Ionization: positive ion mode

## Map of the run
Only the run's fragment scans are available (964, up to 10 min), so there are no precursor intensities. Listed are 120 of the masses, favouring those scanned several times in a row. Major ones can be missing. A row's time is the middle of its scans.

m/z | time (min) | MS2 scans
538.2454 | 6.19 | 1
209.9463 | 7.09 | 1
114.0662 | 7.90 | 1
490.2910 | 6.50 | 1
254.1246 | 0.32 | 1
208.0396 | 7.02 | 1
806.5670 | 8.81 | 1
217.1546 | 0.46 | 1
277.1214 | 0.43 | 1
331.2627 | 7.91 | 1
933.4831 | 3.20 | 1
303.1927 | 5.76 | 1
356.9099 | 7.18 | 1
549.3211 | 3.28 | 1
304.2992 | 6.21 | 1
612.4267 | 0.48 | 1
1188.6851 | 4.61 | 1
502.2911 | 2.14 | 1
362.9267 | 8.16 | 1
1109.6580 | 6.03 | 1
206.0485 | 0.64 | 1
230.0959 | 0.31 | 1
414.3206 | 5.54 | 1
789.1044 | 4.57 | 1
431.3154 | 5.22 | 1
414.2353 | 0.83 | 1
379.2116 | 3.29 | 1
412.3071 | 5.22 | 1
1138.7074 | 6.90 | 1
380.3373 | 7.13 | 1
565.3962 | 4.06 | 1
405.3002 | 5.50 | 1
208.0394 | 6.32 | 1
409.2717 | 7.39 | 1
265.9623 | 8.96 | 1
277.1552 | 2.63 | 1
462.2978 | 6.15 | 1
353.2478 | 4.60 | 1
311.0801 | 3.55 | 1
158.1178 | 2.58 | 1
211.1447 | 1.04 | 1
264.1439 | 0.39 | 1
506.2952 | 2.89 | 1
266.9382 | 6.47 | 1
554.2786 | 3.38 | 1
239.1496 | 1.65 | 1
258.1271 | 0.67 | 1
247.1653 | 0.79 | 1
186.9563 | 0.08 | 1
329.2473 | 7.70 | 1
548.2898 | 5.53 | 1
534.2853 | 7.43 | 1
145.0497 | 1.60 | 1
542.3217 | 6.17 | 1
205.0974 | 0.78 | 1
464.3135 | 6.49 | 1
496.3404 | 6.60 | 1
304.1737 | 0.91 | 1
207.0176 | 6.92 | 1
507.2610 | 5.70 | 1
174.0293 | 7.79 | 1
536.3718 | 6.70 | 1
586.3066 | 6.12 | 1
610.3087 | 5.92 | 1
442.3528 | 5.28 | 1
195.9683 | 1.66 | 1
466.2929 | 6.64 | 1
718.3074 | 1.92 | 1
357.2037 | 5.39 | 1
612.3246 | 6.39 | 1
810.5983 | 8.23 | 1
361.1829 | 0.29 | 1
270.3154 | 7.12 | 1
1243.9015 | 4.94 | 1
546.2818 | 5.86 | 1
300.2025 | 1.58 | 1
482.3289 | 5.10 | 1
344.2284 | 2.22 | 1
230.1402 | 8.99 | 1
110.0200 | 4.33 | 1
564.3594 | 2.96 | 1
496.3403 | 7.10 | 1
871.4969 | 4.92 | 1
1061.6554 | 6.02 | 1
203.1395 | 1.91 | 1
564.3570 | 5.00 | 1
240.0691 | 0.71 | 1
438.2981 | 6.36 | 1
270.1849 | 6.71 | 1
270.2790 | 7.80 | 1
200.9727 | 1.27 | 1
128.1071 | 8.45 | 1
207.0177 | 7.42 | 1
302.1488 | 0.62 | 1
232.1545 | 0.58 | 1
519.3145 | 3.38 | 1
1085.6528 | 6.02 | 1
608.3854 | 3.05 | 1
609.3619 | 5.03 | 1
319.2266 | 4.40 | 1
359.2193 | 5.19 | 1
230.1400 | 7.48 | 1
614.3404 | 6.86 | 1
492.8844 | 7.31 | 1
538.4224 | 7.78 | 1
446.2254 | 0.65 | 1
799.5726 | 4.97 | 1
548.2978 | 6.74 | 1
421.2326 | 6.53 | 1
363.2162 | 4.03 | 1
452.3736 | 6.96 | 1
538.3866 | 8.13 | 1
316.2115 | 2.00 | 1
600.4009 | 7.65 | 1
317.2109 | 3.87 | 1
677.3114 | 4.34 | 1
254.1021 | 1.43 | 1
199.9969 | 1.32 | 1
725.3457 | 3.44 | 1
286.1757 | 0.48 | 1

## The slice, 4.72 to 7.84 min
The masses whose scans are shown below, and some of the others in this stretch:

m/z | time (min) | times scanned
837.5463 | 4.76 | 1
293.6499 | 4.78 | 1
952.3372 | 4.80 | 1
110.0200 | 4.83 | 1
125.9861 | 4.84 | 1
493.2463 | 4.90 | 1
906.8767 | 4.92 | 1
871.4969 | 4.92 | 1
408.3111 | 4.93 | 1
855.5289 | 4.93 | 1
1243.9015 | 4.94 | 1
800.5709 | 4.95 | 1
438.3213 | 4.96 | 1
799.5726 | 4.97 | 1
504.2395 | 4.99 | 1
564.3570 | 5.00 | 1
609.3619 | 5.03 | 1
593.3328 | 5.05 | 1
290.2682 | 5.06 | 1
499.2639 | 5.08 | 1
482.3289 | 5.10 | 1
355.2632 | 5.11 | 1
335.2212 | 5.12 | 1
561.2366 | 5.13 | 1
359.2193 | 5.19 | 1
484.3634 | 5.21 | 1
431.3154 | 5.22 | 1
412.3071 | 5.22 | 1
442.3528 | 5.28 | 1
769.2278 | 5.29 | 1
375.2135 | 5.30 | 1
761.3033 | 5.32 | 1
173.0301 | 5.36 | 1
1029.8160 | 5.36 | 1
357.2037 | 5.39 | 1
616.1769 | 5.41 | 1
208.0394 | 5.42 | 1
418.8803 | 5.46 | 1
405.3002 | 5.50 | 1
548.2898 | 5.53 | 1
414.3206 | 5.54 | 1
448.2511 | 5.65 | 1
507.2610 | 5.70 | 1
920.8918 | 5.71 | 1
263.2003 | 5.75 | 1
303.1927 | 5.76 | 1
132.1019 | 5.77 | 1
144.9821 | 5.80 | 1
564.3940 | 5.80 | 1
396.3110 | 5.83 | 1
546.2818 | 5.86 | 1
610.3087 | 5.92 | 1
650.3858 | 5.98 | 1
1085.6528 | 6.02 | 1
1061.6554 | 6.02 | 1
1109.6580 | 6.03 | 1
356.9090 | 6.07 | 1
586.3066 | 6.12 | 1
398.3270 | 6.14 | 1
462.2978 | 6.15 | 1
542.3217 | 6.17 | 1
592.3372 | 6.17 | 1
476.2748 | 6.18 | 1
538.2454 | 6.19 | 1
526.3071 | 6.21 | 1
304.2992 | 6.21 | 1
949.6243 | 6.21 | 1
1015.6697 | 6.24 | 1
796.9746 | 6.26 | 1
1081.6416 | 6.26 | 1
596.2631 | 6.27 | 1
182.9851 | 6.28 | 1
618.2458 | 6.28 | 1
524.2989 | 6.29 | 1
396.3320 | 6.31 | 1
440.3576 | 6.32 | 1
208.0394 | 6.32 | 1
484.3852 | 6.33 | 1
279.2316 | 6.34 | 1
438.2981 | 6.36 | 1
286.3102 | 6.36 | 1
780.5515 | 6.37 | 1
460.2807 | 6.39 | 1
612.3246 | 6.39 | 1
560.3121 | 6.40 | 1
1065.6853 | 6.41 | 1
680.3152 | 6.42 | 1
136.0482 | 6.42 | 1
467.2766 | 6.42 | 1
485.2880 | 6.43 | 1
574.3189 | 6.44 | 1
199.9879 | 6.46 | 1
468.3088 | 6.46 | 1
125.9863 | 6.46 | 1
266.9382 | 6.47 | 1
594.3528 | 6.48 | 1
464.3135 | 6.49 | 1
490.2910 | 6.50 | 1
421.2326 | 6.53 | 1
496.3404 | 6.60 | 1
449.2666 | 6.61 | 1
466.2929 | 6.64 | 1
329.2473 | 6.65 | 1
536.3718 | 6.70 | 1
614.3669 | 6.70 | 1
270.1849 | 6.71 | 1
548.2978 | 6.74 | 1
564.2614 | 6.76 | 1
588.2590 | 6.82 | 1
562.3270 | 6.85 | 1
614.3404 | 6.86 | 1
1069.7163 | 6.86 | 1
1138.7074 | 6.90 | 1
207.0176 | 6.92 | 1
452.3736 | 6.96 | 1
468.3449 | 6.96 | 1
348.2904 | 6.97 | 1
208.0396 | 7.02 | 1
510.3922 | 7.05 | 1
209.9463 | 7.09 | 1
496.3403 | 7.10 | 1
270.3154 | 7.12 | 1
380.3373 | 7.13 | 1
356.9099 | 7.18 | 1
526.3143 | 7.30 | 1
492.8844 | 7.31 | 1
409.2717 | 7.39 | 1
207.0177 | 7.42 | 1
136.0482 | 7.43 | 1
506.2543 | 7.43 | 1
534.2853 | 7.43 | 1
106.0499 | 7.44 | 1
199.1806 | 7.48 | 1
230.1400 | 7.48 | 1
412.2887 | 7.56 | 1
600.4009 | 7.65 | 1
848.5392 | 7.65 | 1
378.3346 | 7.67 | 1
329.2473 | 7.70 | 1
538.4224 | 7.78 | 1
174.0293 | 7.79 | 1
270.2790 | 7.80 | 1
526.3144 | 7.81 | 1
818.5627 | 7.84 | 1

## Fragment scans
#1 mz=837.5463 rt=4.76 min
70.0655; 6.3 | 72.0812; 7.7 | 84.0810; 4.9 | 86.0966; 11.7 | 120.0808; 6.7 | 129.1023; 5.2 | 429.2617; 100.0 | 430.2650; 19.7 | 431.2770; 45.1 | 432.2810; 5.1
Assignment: By mass alone: 129.1023 C6H13N2O+, 120.0808 C8H10N+, 86.0966 C5H12N+, 72.0812 C4H10N+, 70.0655 C4H8N+.

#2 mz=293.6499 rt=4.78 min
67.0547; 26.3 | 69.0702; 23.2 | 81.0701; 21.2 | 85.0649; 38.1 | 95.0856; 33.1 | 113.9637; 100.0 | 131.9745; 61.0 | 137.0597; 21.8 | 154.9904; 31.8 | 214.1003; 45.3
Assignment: By mass alone: 85.0649 C5H9O+, 81.0701 C6H9+, 69.0702 C5H9+, 67.0547 C5H7+.

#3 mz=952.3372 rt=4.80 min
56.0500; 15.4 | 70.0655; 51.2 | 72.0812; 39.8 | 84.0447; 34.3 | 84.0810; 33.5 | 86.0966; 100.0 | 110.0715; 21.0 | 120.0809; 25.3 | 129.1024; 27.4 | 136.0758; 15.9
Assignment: By mass alone: 136.0758 C8H10NO+, 129.1024 C6H13N2O+, 120.0809 C8H10N+, 110.0715 C5H8N3+, 86.0966 C5H12N+, 84.0810 C5H10N+, 84.0447 C4H6NO+, 72.0812 C4H10N+, 70.0655 C4H8N+, 56.0500 C3H6N+. Commonly read as 136.0758 (tyrosine immonium), 120.0809 (phenylalanine immonium), 110.0715 (histidine immonium), though other structures fit.

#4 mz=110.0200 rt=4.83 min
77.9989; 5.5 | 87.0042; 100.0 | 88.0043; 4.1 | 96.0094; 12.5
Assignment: Likely inorganic or metal-containing ion. This scan alone may not settle the call. Confidence 0.90.

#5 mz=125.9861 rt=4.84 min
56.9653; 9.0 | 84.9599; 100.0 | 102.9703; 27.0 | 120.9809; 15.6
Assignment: Likely calcium adduct ion: CaC3H4NO2+. Confidence 0.65.

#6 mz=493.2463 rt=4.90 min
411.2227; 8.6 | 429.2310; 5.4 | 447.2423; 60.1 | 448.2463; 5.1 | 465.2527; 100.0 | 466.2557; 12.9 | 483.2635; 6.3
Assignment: Neutral losses: CO to 465.2527, CH2O2 to 447.2423.

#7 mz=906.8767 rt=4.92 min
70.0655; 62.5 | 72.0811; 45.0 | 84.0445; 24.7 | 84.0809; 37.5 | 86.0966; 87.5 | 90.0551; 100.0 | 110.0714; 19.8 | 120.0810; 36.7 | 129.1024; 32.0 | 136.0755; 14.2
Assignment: By mass alone: 129.1024 C6H13N2O+, 120.0810 C8H10N+, 110.0714 C5H8N3+, 90.0551 C3H8NO2+, 86.0966 C5H12N+, 84.0809 C5H10N+, 84.0445 C4H6NO+, 72.0811 C4H10N+, 70.0655 C4H8N+. Commonly read as 120.0810 (phenylalanine immonium), 110.0714 (histidine immonium), 86.0966 (leucine or isoleucine immonium), though other structures fit.

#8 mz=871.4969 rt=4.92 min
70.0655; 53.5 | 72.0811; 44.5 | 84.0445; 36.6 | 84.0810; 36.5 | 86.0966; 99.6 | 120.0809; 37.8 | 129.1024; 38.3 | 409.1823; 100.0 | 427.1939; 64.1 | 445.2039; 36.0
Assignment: By mass alone: 129.1024 C6H13N2O+, 120.0809 C8H10N+, 86.0966 C5H12N+, 84.0810 C5H10N+, 84.0445 C4H6NO+, 72.0811 C4H10N+, 70.0655 C4H8N+. Commonly read as 120.0809 (phenylalanine immonium), 86.0966 (leucine or isoleucine immonium), 84.0810 (lysine or pipecolate immonium), though other structures fit.

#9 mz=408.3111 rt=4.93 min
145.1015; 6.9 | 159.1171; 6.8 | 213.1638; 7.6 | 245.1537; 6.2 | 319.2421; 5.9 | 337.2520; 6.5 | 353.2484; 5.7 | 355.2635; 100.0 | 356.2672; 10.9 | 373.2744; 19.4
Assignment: Tentatively 7alpha-hydroxy-3-oxo-5beta-cholan-24-oate, CC(CCC(=O)O)C1CCC2C3C(O)CC4CC(=O)CCC4(C)C3CCC12C or a related isomer (C24H38O4, [M+NH4]+). Confidence 0.68. Class: Steroids and steroid derivatives.
Assigned peaks: 373.2744 C24H37O3+ loss of H2O + NH3 | 355.2635 C24H35O2+ loss of 2 H2O + NH3 | 337.2520 C24H33O+ | 319.2421 C24H31+ | 213.1638 C16H21+ | 159.1171 C12H15+ | 145.1015 C11H13+

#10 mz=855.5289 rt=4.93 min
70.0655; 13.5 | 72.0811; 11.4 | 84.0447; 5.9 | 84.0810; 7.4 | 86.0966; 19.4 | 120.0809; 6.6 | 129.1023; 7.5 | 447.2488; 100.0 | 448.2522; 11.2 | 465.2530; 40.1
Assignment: By mass alone: 129.1023 C6H13N2O+, 120.0809 C8H10N+, 86.0966 C5H12N+, 84.0810 C5H10N+, 84.0447 C4H6NO+, 72.0811 C4H10N+, 70.0655 C4H8N+. Commonly read as 86.0966 (leucine or isoleucine immonium), though other structures fit.

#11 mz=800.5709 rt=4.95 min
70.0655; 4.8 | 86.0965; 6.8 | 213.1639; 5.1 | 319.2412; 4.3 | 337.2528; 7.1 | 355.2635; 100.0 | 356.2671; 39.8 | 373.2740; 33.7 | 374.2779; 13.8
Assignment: Ion formula probably C40H82NO14+. This spectrum alone may not be enough to confirm it. Confidence 0.62.
Assigned peaks: 373.2740 C24H37O3+ | 355.2635 C24H35O2+ | 337.2528 C24H33O+ | 319.2412 C24H31+ | 213.1639 C16H21+
Possible structures for C40H78O14 [M+NH4]+ (probability): CCCCCCCCCCCCCCCC(=O)OCCOCCOCCOCCOCCOCCOCCOCCOCCOCCOCCOC(C)=O (0.24) | CCCCCCCCCCCCCCCC(=O)OCCOCCOCCOCCOCCOCCOCCOCCOCCOCCOCCC(=O)OC (0.05) | something else (0.71)

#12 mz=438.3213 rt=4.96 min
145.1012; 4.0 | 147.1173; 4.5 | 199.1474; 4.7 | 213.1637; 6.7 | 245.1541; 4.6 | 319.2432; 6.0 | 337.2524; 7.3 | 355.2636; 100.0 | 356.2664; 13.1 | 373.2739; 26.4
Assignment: Ion formula probably C25H44NO5+. Confidence 0.59.
Assigned peaks: 373.2739 C24H37O3+ | 355.2636 C24H35O2+ | 337.2524 C24H33O+ | 319.2432 C24H31+ | 213.1637 C16H21+ | 199.1474 C15H19+ | 147.1173 C11H15+ | 145.1012 C11H13+

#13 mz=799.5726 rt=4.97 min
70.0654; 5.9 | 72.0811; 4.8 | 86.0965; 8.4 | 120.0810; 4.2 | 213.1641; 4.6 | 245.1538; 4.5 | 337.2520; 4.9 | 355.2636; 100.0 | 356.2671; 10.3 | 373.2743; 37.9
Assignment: Ion formula probably C48H79O9+. This ion alone may not settle the call. Confidence 0.71.
Assigned peaks: 373.2743 C24H37O3+ | 355.2636 C24H35O2+ | 337.2520 C24H33O+ | 245.1538 C16H21O2+ | 213.1641 C16H21+

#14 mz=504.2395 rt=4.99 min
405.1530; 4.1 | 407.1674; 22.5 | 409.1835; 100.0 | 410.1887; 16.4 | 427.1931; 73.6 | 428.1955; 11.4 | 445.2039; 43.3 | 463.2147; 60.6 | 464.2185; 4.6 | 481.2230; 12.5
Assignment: Ion formula probably C25H39NNaO6S+. This ion alone may not settle the call. Confidence 0.72.
Assigned peaks: 409.1835 C25H29O3S+

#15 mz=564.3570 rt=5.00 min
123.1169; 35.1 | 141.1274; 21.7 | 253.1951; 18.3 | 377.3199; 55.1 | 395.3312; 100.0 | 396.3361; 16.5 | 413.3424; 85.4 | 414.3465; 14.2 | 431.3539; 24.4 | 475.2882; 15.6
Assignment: C28H54NO8S+; most likely C28H50O8S as [M+NH4]+. No structure assigned.

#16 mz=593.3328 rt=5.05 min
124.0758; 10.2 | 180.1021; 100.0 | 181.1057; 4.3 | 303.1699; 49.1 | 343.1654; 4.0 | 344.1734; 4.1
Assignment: Likely Urobilinogen, CCC1=C(C)C(Cc2[nH]c(Cc3[nH]c(CC4NC(=O)C(C)=C4CC)c(C)c3CCC(=O)O)c(CCC(=O)O)c2C)NC1=O (C33H44N4O6, [M+H]+). Confidence 0.70. Class: Tetrapyrroles and derivatives.
Assigned peaks: 343.1654 C19H23N2O4+ | 303.1699 C17H23N2O3+ | 180.1021 C10H14NO2+ | 124.0758 C7H10NO+
Possible structures for C33H44N4O6 [M+H]+ (probability): Urobilinogen, CCC1=C(C)C(Cc2[nH]c(Cc3[nH]c(CC4NC(=O)C(C)=C4CC)c(C)c3CCC(=O)O)c(CCC(=O)O)c2C)NC1=O (0.70) | CCC1=C(C)C(Cc2[nH]c(Cc3[nH]c(CC4NC(=O)C(CC)=C4C)c(C)c3CCC(=O)O)c(CCC(=O)O)c2C)NC1=O (0.06) | something else (0.24)

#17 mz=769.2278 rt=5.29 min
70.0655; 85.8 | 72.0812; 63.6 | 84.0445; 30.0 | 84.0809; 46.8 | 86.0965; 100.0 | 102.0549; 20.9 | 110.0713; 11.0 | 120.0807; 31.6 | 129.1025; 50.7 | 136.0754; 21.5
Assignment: By mass alone: 129.1025 C6H13N2O+, 120.0807 C8H10N+, 110.0713 C5H8N3+, 102.0549 C4H8NO2+, 86.0965 C5H12N+, 84.0809 C5H10N+, 84.0445 C4H6NO+, 72.0812 C4H10N+, 70.0655 C4H8N+. Commonly read as 120.0807 (phenylalanine immonium), 86.0965 (leucine or isoleucine immonium), 84.0809 (lysine or pipecolate immonium), though other structures fit.

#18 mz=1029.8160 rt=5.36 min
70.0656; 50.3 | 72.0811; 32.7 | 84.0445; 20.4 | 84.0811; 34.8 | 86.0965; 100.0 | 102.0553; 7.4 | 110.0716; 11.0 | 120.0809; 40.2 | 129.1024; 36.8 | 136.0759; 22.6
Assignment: By mass alone: 136.0759 C8H10NO+, 129.1024 C6H13N2O+, 120.0809 C8H10N+, 110.0716 C5H8N3+, 102.0553 C4H8NO2+, 86.0965 C5H12N+, 84.0811 C5H10N+, 84.0445 C4H6NO+, 72.0811 C4H10N+, 70.0656 C4H8N+. Commonly read as 136.0759 (tyrosine immonium), 120.0809 (phenylalanine immonium), 86.0965 (leucine or isoleucine immonium), though other structures fit.

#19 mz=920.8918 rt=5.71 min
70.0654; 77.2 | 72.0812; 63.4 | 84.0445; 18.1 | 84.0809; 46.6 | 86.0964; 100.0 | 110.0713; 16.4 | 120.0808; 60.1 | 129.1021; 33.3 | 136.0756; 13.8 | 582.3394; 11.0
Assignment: By mass alone: 136.0756 C8H10NO+, 129.1021 C6H13N2O+, 120.0808 C8H10N+, 110.0713 C5H8N3+, 86.0964 C5H12N+, 84.0809 C5H10N+, 84.0445 C4H6NO+, 72.0812 C4H10N+, 70.0654 C4H8N+. Commonly read as 120.0808 (phenylalanine immonium), 110.0713 (histidine immonium), 86.0964 (leucine or isoleucine immonium), though other structures fit.

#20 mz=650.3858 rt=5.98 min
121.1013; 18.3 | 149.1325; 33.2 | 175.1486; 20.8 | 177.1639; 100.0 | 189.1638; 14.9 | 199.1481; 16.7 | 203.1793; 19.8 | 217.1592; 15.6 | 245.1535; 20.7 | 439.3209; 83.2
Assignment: By mass alone: 149.1325 C11H17+, 121.1013 C9H13+.

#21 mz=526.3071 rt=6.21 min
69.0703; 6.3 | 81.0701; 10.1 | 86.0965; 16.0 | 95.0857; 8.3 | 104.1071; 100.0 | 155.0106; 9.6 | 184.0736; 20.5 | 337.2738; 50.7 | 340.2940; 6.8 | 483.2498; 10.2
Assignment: Ion formula probably C24H47NO9P+. The selected precursor is its M+2 isotope peak. Confidence 0.54.

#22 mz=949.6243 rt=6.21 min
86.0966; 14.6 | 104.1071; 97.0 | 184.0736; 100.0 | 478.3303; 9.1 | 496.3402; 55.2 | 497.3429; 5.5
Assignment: By mass alone: 104.1071 C5H14NO+, 86.0966 C5H12N+. Commonly read as 104.1071 (choline), though other structures fit.

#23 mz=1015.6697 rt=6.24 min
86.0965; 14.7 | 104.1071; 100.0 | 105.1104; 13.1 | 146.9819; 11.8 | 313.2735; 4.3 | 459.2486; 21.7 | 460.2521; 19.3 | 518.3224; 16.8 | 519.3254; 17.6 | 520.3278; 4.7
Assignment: A weak lead: LPC 17:1, C25H50NO7P, [2M+H]+. This ion alone may not settle the call. Confidence 0.52.
Assigned peaks: 313.2735 C19H37O3+ | 104.1071 C5H14NO+ | 86.0965 C5H12N+

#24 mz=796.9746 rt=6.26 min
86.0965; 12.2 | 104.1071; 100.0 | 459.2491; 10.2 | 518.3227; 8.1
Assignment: By mass alone: 104.1071 C5H14NO+, 86.0965 C5H12N+. Commonly read as 104.1071 (choline), though other structures fit.

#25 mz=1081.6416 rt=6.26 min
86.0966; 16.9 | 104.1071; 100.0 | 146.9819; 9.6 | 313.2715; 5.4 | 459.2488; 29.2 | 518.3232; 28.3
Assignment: By mass alone: 104.1071 C5H14NO+, 86.0966 C5H12N+. Commonly read as 104.1071 (choline), 86.0966 (leucine or isoleucine immonium), though other structures fit.

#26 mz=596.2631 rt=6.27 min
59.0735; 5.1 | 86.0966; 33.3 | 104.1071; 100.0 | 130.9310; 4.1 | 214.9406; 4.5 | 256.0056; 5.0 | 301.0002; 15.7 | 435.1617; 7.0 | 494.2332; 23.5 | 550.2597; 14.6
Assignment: Neutral losses: CH2O2 to 550.2597. By mass alone: 104.1071 C5H14NO+, 86.0966 C5H12N+. Commonly read as 104.1071 (choline), 86.0966 (leucine or isoleucine immonium), though other structures fit.

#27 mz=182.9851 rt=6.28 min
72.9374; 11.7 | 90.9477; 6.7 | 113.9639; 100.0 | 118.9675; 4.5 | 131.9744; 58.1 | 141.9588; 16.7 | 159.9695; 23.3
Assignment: Likely inorganic or metal-containing ion. Confidence 0.80.

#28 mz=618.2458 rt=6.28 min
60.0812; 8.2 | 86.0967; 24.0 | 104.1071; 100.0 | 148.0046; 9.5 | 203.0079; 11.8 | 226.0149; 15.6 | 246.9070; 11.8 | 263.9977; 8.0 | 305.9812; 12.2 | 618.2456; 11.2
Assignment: By mass alone: 104.1071 C5H14NO+, 86.0967 C5H12N+, 60.0812 C3H10N+. Commonly read as 104.1071 (choline), 86.0967 (leucine or isoleucine immonium), though other structures fit.

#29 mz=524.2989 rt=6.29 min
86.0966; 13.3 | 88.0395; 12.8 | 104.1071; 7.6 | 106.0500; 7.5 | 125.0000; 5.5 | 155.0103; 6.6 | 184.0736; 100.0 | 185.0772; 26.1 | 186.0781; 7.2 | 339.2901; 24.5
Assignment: A weak lead: PC 16:1;O, C24H46NO9P, [M+H]+. Confidence 0.67.
Assigned peaks: 339.2901 C21H39O3+ loss of C3H8NO6P | 184.0736 C5H15NO4P+ | 155.0103 C3H8O5P+ | 125.0000 C2H6O4P+ | 106.0500 C3H8NO3+ | 104.1071 C5H14NO+ | 88.0395 C3H6NO2+ | 86.0966 C5H12N+

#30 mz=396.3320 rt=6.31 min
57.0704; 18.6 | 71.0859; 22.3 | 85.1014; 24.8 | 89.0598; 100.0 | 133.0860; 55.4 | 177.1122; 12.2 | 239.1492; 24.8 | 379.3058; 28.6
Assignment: Tentatively 2-[2-[2-[2-(2-decoxyethoxy)ethoxy]ethoxy]ethoxy]ethanol, CCCCCCCCCCOCCOCCOCCOCCOCCO or a related isomer (C20H42O6, [M+NH4]+). Confidence 0.52. Class: Organooxygen compounds.
Assigned peaks: 379.3058 C20H43O6+ loss of NH3 | 239.1492 C10H23O6+ loss of C10H23N | 177.1122 C8H17O4+ | 133.0860 C6H13O3+ | 89.0598 C4H9O2+ | 85.1014 C6H13+ | 71.0859 C5H11+ | 57.0704 C4H9+

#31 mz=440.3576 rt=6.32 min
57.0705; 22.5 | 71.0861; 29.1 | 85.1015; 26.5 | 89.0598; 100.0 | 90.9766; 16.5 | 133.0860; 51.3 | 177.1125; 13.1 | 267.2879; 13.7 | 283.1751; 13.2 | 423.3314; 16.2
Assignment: Tentatively CCCCCCCCCCOCCOCCOCCOCCOCCOCCO or a related isomer (C22H46O7, [M+NH4]+). Confidence 0.62. Class: Organooxygen compounds.
Assigned peaks: 423.3314 C22H47O7+ loss of NH3 | 283.1751 C12H27O7+ loss of C10H23N | 177.1125 C8H17O4+ | 133.0860 C6H13O3+ | 89.0598 C4H9O2+ | 85.1015 C6H13+ | 71.0861 C5H11+ | 57.0705 C4H9+

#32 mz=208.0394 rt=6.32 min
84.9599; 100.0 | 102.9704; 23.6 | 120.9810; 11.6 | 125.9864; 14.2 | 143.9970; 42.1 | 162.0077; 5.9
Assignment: Likely calcium adduct ion: CaC7H10N3O2+. Confidence 0.80.

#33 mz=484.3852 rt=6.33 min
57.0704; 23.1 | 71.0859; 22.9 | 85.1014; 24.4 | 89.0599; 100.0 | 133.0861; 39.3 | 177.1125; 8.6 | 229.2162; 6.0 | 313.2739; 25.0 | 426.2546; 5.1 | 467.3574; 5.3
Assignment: Tentatively CCCCCCCCCCOCCOCCOCCOCCOCCOCCOCCO or a related isomer (C24H50O8, [M+NH4]+). Confidence 0.66. Class: Organooxygen compounds.
Assigned peaks: 467.3574 C24H51O8+ loss of NH3 | 229.2162 C14H29O2+ | 177.1125 C8H17O4+ | 133.0861 C6H13O3+ | 89.0599 C4H9O2+ | 85.1014 C6H13+ | 71.0859 C5H11+ | 57.0704 C4H9+

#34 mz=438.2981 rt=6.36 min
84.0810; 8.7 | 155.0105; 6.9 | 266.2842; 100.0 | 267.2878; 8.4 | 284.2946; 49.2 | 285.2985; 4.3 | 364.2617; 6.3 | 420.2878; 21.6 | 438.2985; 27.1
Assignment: C21H44NO6P, seen as [M+H]+: LPE O-16:1. Compound class: ether lysophosphatidylethanolamine.
Assigned peaks: 438.2985 C21H45NO6P+ precursor | 420.2878 C21H43NO5P+ loss of H2O | 364.2617 C18H39NO4P+ loss of C3H6O2 | 284.2946 C18H38NO+ loss of C3H7O5P | 266.2842 C18H36N+ loss of C3H9O6P | 155.0105 C3H8O5P+ | 84.0810 C5H10N+

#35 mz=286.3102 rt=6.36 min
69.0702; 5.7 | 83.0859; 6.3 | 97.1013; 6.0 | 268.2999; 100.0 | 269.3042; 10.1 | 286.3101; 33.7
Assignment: Tentatively 1-aminooctadecan-4-ol, CCCCCCCCCCCCCCC(O)CCCN or a related isomer (C18H39NO, [M+H]+). Confidence 0.53.
Assigned peaks: 286.3101 C18H40NO+ precursor | 268.2999 C18H38N+ loss of H2O | 97.1013 C7H13+ | 83.0859 C6H11+ | 69.0702 C5H9+

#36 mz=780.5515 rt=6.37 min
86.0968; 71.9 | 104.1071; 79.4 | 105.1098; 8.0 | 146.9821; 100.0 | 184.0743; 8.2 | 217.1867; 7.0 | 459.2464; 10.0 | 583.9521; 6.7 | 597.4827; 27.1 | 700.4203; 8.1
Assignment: Likely the lipid PC 34:2 (C42H80NO8P, [M+Na]+). This scan alone may not settle the call. Confidence 0.72.
Assigned peaks: 146.9821 C2H5NaO4P+ | 104.1071 C5H14NO+ | 86.0968 C5H12N+

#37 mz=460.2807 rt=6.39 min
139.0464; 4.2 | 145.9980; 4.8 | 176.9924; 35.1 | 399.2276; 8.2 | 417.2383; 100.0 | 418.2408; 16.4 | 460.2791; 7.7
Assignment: Comes out with scan 34, and the two masses fit one molecule, C21H44NO6P, as [M+H]+ there and [M+Na]+ here. A weak lead: LPE O-16:1, C21H44NO6P, [M+Na]+. Confidence 0.53.
Assigned peaks: 460.2791 C21H44NNaO6P+ precursor | 417.2383 C19H39NaO6P+ loss of C2H5N | 399.2276 C19H37NaO5P+ loss of C2H7NO | 176.9924 C3H7NaO5P+ | 145.9980 C2H6NNaO3P+

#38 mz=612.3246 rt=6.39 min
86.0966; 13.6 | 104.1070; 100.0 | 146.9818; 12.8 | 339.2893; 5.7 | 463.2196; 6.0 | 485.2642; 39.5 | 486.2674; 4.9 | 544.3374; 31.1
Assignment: By mass alone: 104.1070 C5H14NO+, 86.0966 C5H12N+. Commonly read as 104.1070 (choline), though other structures fit.

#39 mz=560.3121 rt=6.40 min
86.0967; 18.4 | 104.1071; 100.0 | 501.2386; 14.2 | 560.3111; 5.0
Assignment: Likely the lipid LPC 18:1 (C26H52NO7P, [M+K]+). Confidence 0.89.
Assigned peaks: 560.3111 C26H52KNO7P+ precursor | 501.2386 C23H43KO7P+ loss of C3H9N | 104.1071 C5H14NO+ | 86.0967 C5H12N+

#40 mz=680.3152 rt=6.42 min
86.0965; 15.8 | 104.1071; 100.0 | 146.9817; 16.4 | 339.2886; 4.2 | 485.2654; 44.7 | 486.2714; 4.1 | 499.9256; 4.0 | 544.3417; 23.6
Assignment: By mass alone: 104.1071 C5H14NO+, 86.0965 C5H12N+. Commonly read as 104.1071 (choline), 86.0965 (leucine or isoleucine immonium), though other structures fit.

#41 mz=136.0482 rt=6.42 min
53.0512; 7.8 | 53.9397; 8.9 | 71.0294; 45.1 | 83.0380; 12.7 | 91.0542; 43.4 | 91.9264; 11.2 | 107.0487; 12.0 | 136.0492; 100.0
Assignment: Ion formula probably C4H7N3NaO+. This ion alone may not settle the call.

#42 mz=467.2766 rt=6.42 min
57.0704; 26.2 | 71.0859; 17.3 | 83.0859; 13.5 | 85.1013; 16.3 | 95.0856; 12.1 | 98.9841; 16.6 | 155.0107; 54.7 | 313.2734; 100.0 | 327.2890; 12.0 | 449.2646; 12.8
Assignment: Ion formula probably C22H44O8P+. Confidence 0.68. Class: Glycerophospholipids.
Assigned peaks: 327.2890 C20H39O3+ loss of C2H5O5P | 313.2734 C19H37O3+ loss of C3H7O5P | 155.0107 C3H8O5P+ | 98.9841 H4O4P+ | 95.0856 C7H11+ | 85.1013 C6H13+ | 83.0859 C6H11+ | 71.0859 C5H11+ | 57.0704 C4H9+

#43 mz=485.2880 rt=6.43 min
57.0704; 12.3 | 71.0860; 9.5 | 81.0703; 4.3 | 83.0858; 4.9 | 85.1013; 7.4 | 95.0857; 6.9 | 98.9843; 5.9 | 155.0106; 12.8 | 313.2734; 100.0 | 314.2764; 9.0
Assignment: C22H45O9P, [M+H]+: LPG 16:0 or an isomer (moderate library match). Belongs to lysophosphatidylglycerol.
Assigned peaks: 313.2734 C19H37O3+ loss of C3H9O6P | 155.0106 C3H8O5P+

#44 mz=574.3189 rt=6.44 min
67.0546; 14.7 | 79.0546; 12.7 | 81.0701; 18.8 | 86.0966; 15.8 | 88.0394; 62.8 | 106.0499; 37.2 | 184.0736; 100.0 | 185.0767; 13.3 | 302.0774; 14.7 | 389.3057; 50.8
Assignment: By mass alone: 106.0499 C3H8NO3+, 88.0394 C3H6NO2+, 86.0966 C5H12N+, 81.0701 C6H9+, 79.0546 C6H7+, 67.0546 C5H7+. Candidate ion formulas, none certain: C32H48NO6S+ 0.18.

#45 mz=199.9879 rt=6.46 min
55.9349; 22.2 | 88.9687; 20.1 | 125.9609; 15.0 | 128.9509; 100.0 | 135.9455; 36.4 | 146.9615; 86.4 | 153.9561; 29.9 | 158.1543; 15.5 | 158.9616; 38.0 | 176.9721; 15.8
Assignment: Likely inorganic or metal-containing ion. Confidence 0.80.

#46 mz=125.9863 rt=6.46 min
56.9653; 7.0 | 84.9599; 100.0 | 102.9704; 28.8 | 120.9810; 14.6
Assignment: Likely calcium adduct ion: CaC3H4NO2+. Confidence 0.65.

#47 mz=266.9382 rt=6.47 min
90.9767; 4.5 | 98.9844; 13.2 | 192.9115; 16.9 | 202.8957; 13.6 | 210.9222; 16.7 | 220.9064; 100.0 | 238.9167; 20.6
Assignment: Likely inorganic or metal-containing ion. Confidence 0.80.

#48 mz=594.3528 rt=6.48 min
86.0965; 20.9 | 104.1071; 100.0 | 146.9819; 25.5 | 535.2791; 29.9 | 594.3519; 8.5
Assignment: A weak lead: LPC 22:4, C30H54NO7P, [M+Na]+. Confidence 0.62.
Assigned peaks: 594.3519 C30H54NNaO7P+ precursor | 535.2791 C27H45NaO7P+ loss of C3H9N | 146.9819 C2H5NaO4P+ | 104.1071 C5H14NO+ | 86.0965 C5H12N+

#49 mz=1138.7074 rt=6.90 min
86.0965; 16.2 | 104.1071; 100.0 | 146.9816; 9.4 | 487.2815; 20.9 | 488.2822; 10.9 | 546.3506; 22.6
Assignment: By mass alone: 104.1071 C5H14NO+, 86.0965 C5H12N+. Commonly read as 104.1071 (choline), 86.0965 (leucine or isoleucine immonium), though other structures fit.

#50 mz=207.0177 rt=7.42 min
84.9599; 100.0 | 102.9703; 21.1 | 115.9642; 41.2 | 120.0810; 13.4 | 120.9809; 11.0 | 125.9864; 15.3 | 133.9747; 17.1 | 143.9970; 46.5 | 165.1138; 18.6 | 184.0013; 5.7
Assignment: Likely inorganic or metal-containing ion. Confidence 0.80.

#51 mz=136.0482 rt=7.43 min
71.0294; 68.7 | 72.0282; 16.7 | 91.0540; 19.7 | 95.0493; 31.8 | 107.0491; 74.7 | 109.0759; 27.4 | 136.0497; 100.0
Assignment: Ion formula probably C4H7N3NaO+. This ion alone may not settle the call.

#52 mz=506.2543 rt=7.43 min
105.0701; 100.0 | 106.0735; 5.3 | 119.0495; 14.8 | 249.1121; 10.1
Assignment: Tentatively Cc1ccc(C2OCC(C3OC(c4ccc(C)cc4)OC4COC(c5ccc(C)cc5)OC43)O2)cc1 or a related isomer (C30H32O6, [M+NH4]+). Confidence 0.51.
Assigned peaks: 249.1121 C14H17O4+ | 119.0495 C8H7O+ | 105.0701 C8H9+
Possible structures for C30H32O6 [M+NH4]+ (probability): Cc1ccc(C2OCC(C3OC(c4ccc(C)cc4)OC4COC(c5ccc(C)cc5)OC43)O2)cc1 (0.19) | something else (0.81)

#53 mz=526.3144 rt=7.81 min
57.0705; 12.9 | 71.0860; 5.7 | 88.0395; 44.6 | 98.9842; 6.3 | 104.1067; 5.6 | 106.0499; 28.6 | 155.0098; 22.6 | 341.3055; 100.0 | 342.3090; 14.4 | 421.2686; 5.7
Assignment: C24H48NO9P, [M+H]+: LPS 18:0 or an isomer (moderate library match). Belongs to lysophosphatidylserine.
Assigned peaks: 341.3055 C21H41O3+ loss of C3H8NO6P | 155.0098 C3H8O5P+ | 106.0499 C3H8NO3+ | 104.1067 C5H14NO+ | 98.9842 H4O4P+

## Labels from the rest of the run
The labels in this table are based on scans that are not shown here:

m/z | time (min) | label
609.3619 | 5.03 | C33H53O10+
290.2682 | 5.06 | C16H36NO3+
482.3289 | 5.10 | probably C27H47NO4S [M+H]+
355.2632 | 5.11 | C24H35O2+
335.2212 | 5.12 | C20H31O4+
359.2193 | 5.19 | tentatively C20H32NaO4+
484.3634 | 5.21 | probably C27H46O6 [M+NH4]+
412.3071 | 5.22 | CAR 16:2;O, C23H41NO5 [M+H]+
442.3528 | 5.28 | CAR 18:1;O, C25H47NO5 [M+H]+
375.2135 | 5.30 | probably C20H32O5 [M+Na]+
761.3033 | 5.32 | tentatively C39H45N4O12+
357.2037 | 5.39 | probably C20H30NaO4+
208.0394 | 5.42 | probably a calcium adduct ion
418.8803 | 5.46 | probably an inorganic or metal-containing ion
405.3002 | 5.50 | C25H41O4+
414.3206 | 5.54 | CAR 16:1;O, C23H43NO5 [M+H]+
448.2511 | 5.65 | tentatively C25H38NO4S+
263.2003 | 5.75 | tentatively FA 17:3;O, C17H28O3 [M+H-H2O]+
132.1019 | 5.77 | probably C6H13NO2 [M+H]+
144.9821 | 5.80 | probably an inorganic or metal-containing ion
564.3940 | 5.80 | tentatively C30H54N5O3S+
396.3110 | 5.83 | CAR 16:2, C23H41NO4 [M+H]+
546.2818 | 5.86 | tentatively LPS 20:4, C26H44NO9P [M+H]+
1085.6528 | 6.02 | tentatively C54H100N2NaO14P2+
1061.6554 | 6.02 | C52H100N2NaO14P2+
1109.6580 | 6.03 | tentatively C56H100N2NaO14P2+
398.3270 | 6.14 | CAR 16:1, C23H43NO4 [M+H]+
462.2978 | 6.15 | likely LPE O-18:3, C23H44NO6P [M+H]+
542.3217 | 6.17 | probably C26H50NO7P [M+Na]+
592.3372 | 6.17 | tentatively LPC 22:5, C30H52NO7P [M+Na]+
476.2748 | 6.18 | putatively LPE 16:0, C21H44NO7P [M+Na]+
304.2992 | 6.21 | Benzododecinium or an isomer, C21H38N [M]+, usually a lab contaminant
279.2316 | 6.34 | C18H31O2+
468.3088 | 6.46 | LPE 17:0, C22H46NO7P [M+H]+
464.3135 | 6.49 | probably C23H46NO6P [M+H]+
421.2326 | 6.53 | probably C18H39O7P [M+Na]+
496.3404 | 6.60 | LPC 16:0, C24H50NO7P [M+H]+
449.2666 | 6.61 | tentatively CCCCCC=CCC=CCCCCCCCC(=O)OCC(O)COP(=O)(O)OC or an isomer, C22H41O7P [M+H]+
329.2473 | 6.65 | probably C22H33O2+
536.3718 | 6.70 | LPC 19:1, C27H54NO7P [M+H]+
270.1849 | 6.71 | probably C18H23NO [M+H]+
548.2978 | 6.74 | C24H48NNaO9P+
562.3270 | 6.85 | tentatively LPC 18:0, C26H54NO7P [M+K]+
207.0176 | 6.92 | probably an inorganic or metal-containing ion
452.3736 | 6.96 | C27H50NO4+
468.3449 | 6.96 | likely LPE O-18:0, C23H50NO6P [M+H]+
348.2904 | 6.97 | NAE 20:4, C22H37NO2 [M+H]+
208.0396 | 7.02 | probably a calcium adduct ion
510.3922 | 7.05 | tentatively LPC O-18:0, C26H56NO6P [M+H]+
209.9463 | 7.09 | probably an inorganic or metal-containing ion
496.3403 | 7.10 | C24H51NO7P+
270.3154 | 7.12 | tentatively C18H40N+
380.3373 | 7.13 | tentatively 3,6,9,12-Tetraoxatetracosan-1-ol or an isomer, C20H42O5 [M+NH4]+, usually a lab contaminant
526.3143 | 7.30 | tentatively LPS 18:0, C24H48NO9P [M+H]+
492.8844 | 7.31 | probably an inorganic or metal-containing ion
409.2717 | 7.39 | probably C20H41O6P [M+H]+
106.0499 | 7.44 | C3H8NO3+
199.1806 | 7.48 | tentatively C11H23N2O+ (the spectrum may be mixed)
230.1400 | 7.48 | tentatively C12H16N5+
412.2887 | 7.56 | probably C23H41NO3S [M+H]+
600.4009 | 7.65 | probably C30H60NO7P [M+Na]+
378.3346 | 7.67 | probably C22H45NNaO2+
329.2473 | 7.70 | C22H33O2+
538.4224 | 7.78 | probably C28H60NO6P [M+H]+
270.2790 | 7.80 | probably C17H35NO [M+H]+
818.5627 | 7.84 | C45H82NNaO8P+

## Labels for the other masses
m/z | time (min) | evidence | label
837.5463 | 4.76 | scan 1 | unknown
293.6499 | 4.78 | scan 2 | unknown
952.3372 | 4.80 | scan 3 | unknown
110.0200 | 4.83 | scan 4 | probably an inorganic or metal-containing ion
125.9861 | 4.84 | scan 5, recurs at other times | probably a calcium adduct ion (perhaps background, or a peak's tail)
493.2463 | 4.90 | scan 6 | unknown
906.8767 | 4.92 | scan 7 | unknown
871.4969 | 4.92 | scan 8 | unknown
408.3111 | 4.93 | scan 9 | tentatively 7alpha-hydroxy-3-oxo-5beta-cholan-24-oate or an isomer, C24H38O4 [M+NH4]+
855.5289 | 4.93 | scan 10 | unknown
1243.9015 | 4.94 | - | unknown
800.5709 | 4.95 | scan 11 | tentatively C40H82NO14+
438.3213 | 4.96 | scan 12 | tentatively C25H44NO5+
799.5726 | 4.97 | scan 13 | tentatively C48H79O9+
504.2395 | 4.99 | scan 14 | tentatively C25H39NNaO6S+
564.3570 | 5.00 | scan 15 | probably C28H50O8S [M+NH4]+
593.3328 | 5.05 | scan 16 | likely Urobilinogen, C33H44N4O6 [M+H]+
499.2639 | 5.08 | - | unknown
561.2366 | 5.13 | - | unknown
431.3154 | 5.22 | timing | probably [M+H-2H2O]+ of the molecule that gives 484.3634 (C27H46O6)
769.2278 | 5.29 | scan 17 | unknown
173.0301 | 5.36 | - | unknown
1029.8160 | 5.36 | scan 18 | unknown
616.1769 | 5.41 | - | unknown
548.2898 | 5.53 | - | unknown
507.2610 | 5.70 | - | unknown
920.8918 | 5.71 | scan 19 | unknown
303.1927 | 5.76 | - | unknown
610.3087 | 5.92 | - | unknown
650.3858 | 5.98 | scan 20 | unknown
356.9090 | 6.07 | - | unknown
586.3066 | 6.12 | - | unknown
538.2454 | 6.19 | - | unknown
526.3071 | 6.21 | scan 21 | perhaps an isotope peak of C24H47NO9P+
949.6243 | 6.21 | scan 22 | unknown
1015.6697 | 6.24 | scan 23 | tentatively LPC 17:1, C25H50NO7P [2M+H]+, often an added standard
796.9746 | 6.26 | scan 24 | unknown
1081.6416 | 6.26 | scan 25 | unknown
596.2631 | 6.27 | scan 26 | unknown
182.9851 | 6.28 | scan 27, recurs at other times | probably an inorganic or metal-containing ion (perhaps background, or a peak's tail)
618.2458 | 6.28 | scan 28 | unknown
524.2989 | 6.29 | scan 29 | tentatively PC 16:1;O, C24H46NO9P [M+H]+
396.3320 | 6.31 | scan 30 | tentatively 2-[2-[2-[2-(2-decoxyethoxy)ethoxy]ethoxy]ethoxy]ethanol or an isomer, C20H42O6 [M+NH4]+, usually a lab contaminant
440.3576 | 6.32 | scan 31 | tentatively CCCCCCCCCCOCCOCCOCCOCCOCCOCCO or an isomer, C22H46O7 [M+NH4]+, usually a lab contaminant
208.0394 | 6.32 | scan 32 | probably a calcium adduct ion
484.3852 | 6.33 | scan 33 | tentatively CCCCCCCCCCOCCOCCOCCOCCOCCOCCOCCO or an isomer, C24H50O8 [M+NH4]+, usually a lab contaminant
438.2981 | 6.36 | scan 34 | putatively LPE O-16:1, C21H44NO6P [M+H]+
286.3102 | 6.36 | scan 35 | tentatively 1-aminooctadecan-4-ol or an isomer, C18H39NO [M+H]+
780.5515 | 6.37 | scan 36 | likely PC 34:2, C42H80NO8P [M+Na]+
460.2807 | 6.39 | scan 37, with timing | probably [M+Na]+ of the molecule that gives 438.2981 (putatively LPE O-16:1)
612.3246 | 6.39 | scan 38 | unknown
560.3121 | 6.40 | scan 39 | likely LPC 18:1, C26H52NO7P [M+K]+
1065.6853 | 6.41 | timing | probably [2M+Na]+ of the molecule that gives 560.3121 (likely LPC 18:1)
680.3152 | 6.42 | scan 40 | unknown
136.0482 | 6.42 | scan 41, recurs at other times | tentatively C4H7N3NaO+ (perhaps background, or a peak's tail)
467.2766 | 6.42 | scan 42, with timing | probably [M+H-H2O]+ of the molecule that gives 485.2880 (tentatively LPG 16:0 or an isomer)
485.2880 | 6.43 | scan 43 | tentatively LPG 16:0 or an isomer, C22H45O9P [M+H]+
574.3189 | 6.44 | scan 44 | unknown
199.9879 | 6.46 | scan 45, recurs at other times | probably an inorganic or metal-containing ion (perhaps background, or a peak's tail)
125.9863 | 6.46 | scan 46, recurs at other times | probably a calcium adduct ion (perhaps background, or a peak's tail)
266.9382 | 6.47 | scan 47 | probably an inorganic or metal-containing ion
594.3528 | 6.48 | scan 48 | tentatively LPC 22:4, C30H54NO7P [M+Na]+
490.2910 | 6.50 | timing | probably [M+Na]+ of the molecule that gives 468.3088 (LPE 17:0)
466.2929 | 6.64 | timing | probably [M+NH4]+ of the molecule that gives 449.2666 (tentatively CCCCCC=CCC=CCCCCCCCC(=O)OCC(O)COP(=O)(O)OC or an isomer)
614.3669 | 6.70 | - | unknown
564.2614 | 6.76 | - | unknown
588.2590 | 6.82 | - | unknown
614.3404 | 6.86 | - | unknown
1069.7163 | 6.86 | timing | probably [2M+Na]+ of the molecule that gives 562.3270 (tentatively LPC 18:0)
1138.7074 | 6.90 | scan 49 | unknown
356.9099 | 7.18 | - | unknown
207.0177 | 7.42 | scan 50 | probably an inorganic or metal-containing ion
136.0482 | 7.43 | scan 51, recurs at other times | tentatively C4H7N3NaO+ (perhaps background, or a peak's tail)
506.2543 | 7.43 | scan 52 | tentatively Cc1ccc(C2OCC(C3OC(c4ccc(C)cc4)OC4COC(c5ccc(C)cc5)OC43)O2)cc1 or an isomer, C30H32O6 [M+NH4]+, usually a lab contaminant
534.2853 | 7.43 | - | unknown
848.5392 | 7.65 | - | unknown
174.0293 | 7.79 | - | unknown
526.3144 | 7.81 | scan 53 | tentatively LPS 18:0 or an isomer, C24H48NO9P [M+H]+

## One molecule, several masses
- At 5.21 min, 2 masses probably come from one molecule, C27H46O6: 484.3634 [M+NH4]+ and 431.3154 [M+H-2H2O]+.
- At 6.36 min, 2 masses probably come from one molecule, putatively LPE O-16:1 (C21H44NO6P): 438.2981 [M+H]+ and 460.2807 [M+Na]+.
- At 6.40 min, 2 masses probably come from one molecule, likely LPC 18:1 (C26H52NO7P): 560.3121 [M+K]+ and 1065.6853 [2M+Na]+.
- At 6.43 min, 2 masses probably come from one molecule, tentatively LPG 16:0 or an isomer (C22H45O9P): 485.2880 [M+H]+ and 467.2766 [M+H-H2O]+.
- At 6.46 min, 2 masses probably come from one molecule, LPE 17:0 (C22H46NO7P): 468.3088 [M+H]+ and 490.2910 [M+Na]+.
- At 6.61 min, 2 masses probably come from one molecule, tentatively CCCCCC=CCC=CCCCCCCCC(=O)OCC(O)COP(=O)(O)OC or an isomer (C22H41O7P): 449.2666 [M+H]+ and 466.2929 [M+NH4]+.
- At 6.85 min, 2 masses probably come from one molecule, tentatively LPC 18:0 (C26H54NO7P): 562.3270 [M+K]+ and 1069.7163 [2M+Na]+.